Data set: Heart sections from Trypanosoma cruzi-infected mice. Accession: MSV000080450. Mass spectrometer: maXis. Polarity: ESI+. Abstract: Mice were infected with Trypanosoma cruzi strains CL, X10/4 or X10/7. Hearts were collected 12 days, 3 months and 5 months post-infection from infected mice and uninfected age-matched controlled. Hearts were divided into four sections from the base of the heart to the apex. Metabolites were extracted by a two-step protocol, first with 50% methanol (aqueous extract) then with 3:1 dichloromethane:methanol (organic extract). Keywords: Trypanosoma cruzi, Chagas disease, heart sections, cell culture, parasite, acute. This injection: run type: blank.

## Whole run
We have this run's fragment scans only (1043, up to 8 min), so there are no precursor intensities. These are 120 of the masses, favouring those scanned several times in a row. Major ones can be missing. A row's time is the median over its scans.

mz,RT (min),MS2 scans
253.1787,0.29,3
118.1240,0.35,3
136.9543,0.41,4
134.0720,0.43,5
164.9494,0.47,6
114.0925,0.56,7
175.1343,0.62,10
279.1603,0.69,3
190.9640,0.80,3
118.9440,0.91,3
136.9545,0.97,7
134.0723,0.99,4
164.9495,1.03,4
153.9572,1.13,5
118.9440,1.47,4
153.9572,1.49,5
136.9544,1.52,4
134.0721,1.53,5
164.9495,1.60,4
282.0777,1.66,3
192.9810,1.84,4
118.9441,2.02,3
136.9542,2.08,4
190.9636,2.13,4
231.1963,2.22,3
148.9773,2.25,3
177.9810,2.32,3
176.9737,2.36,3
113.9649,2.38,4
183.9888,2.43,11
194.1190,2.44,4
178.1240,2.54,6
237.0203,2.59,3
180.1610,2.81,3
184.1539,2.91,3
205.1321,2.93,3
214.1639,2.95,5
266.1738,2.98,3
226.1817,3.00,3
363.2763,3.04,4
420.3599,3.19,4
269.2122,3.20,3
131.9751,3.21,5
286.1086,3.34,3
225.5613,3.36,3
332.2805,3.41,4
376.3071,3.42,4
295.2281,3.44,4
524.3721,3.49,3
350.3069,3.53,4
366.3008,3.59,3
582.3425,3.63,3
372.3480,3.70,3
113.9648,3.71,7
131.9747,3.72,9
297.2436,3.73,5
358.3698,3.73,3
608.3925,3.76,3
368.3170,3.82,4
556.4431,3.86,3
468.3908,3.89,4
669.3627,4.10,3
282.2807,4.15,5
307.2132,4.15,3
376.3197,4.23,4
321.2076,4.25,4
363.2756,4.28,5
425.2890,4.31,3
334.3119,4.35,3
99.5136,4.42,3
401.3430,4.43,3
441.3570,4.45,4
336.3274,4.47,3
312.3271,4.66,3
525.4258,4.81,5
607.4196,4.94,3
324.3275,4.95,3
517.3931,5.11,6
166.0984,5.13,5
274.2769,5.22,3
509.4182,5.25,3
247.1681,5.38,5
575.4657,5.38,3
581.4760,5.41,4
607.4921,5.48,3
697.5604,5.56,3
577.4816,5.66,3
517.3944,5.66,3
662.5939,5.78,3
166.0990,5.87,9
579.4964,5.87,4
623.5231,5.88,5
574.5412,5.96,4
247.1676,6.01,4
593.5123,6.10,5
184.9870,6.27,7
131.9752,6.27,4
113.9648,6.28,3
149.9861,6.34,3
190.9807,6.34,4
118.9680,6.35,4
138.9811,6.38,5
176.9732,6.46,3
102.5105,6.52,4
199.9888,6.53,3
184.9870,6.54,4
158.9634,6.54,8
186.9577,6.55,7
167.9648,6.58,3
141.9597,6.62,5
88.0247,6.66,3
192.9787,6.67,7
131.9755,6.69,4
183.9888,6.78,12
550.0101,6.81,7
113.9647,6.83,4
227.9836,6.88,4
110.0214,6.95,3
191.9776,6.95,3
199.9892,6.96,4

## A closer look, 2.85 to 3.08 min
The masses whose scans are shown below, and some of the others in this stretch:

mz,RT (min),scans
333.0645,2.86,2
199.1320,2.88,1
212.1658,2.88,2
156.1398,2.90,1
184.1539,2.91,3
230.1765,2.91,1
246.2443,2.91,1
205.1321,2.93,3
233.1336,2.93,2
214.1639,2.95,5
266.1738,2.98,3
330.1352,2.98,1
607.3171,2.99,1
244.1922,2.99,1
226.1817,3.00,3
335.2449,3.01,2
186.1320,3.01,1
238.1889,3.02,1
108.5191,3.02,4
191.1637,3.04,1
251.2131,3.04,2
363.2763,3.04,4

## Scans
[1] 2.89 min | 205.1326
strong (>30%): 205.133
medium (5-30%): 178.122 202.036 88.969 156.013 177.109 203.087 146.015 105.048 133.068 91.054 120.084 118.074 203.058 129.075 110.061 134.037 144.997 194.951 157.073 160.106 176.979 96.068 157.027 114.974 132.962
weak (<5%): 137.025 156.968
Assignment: Losses from the precursor: HCN to 178.122. Small ions: 110.061 C6H8NO+.

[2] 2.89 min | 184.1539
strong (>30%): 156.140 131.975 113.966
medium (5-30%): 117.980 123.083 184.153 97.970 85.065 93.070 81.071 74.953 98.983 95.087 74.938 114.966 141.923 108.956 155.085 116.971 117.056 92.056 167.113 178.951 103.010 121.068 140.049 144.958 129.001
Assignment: Reads as inorganic or metal-containing ion. This scan alone may not settle the call. Confidence 0.78.

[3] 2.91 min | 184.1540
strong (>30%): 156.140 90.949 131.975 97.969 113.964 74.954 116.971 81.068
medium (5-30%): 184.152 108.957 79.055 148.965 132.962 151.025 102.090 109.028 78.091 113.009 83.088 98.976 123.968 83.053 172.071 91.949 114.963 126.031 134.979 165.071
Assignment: Reads as inorganic or metal-containing ion. This scan alone may not settle the call. Confidence 0.78.

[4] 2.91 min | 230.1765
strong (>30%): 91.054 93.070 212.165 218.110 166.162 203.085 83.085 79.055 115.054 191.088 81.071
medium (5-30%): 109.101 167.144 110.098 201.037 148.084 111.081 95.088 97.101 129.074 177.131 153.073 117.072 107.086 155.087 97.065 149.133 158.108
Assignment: Ion formula C12H24NO3+; adduct and structure open. Confidence 0.94.
Peak formulas, by exact mass:
212.165 C12H22NO2+ (loss of H2O)
167.144 C11H19O+ (loss of CH5NO2)
149.133 C11H17+
117.072 C9H9+
115.054 C9H7+
111.081 C7H11O+
110.098 C7H12N+
109.101 C8H13+
107.086 C8H11+
97.101 C7H13+
97.065 C6H9O+
93.070 C7H9+
91.054 C7H7+
83.085 C6H11+
81.071 C6H9+
79.055 C6H7+

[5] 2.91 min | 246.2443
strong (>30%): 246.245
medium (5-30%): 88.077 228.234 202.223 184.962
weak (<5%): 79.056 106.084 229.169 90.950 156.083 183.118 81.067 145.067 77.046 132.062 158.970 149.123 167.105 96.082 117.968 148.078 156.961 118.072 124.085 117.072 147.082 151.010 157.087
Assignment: Tentative composition C14H32NO2+.

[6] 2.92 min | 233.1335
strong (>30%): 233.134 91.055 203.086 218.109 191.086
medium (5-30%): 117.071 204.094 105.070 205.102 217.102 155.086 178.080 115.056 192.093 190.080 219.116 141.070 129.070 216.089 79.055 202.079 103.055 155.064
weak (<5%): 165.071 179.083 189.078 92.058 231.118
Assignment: Ion formula C18H17+; adduct and structure open. Confidence 1.00.
Peak formulas, by exact mass:
233.134 precursor
219.116 C17H15+ (loss of CH2)
217.102 C17H13+ (loss of CH4)
205.102 C16H13+ (loss of C2H4)
203.086 C16H11+ (loss of C2H6)
191.086 C15H11+ (loss of C3H6)
165.071 C13H9+ (loss of C5H8)
155.086 C12H11+ (loss of C6H6)
141.070 C11H9+ (loss of C7H8)
129.070 C10H9+
117.071 C9H9+
105.070 C8H9+
103.055 C8H7+
91.055 C7H7+
79.055 C6H7+

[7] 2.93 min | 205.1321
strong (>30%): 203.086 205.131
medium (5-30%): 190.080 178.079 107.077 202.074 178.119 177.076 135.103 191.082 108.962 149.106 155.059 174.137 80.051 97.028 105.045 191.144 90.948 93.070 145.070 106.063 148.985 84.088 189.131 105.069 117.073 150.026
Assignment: Small ions: 93.070 C7H9+, 80.051 C5H6N+.

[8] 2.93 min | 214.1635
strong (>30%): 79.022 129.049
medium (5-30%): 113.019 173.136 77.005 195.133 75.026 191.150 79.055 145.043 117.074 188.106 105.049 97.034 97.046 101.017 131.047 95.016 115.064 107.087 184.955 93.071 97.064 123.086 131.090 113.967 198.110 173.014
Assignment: No confident match or formula.

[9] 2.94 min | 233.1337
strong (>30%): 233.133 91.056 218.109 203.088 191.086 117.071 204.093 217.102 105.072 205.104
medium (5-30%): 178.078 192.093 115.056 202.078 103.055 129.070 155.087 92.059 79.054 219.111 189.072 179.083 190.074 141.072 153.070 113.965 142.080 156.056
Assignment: Ion formula C18H17+; adduct and structure open. Confidence 1.00. Class: Dibenzocycloheptenes.
Peak formulas, by exact mass:
233.133 precursor
217.102 C17H13+ (loss of CH4)
191.086 C15H11+ (loss of C3H6)
155.087 C12H11+ (loss of C6H6)
153.070 C12H9+ (loss of C6H8)
129.070 C10H9+
117.071 C9H9+
103.055 C8H7+
91.056 C7H7+
79.054 C6H7+

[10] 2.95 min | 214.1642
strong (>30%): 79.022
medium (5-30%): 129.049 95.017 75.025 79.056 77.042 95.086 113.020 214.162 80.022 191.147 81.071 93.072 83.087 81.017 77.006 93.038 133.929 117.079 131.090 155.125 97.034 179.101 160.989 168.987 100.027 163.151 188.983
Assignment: Small ions: 81.071 C6H9+.

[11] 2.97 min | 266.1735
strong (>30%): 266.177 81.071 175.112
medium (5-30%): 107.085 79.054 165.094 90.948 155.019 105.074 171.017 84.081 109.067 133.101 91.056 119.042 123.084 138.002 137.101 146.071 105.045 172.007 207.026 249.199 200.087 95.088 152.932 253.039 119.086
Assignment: Tentative composition C15H24NO3+. Much of the strong signal is not assigned to this ion.

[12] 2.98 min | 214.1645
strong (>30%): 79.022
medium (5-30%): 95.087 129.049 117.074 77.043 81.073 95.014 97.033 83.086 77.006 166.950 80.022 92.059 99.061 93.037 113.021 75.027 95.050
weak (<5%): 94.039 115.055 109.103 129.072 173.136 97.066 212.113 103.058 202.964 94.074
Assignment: Small ions: 95.087 C7H11+, 83.086 C6H11+.

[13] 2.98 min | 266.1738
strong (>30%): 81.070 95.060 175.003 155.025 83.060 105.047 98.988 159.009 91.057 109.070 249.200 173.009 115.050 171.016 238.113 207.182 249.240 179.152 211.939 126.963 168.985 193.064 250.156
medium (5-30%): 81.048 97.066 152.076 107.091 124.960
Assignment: Tentative composition C15H24NO3+. This scan alone may not settle the call. Much of the strong signal is not assigned to this ion.

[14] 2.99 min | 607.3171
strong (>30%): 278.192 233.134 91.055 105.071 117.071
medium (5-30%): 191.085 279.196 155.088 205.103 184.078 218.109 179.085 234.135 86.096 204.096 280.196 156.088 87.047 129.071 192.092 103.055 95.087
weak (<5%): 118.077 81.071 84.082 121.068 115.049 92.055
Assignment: Small ions: 117.071 C9H9+, 105.071 C8H9+, 103.055 C8H7+, 86.096 C5H12N+.

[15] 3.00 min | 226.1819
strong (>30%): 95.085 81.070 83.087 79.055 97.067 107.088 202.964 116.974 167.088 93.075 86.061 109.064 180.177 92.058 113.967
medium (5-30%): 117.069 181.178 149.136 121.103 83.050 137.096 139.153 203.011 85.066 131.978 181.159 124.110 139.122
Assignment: Tentative composition C13H24NO2+.

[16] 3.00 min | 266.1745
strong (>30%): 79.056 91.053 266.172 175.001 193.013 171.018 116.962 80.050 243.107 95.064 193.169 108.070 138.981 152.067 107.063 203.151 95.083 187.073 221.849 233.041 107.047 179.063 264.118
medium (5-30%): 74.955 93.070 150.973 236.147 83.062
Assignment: Small ions: 80.050 C5H6N+, 79.056 C6H7+.

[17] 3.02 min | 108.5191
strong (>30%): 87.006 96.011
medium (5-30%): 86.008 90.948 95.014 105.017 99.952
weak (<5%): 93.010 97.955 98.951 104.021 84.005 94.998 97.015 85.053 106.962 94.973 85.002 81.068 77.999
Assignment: No confident match or formula.

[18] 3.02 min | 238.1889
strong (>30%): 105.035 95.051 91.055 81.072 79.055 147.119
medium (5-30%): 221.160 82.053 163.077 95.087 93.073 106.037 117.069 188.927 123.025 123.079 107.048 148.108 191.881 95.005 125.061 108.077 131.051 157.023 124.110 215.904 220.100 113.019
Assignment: Not annotated.

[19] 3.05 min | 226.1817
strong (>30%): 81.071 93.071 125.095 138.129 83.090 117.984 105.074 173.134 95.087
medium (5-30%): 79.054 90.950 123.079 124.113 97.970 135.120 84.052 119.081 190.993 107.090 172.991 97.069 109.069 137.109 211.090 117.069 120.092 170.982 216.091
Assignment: Tentative composition C13H24NO2+. This scan alone may not settle the call. Much of the strong signal is not assigned to this ion.

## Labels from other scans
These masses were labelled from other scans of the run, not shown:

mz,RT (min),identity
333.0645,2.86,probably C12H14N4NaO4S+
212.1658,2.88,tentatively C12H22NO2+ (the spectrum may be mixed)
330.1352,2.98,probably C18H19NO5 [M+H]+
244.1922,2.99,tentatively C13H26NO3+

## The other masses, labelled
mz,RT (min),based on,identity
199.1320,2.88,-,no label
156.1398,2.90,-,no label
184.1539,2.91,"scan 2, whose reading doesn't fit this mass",no label
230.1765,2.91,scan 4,C12H24NO3+
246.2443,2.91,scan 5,tentatively C14H32NO2+
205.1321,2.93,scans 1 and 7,no label
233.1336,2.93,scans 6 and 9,C18H17+
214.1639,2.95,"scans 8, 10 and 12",no label
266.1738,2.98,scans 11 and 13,tentatively C15H24NO3+ (the spectrum may be mixed)
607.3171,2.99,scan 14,no label
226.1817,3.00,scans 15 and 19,tentatively C13H24NO2+
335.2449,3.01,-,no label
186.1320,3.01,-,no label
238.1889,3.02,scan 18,no label
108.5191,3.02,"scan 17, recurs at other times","no label (perhaps background, or a peak's tail)"
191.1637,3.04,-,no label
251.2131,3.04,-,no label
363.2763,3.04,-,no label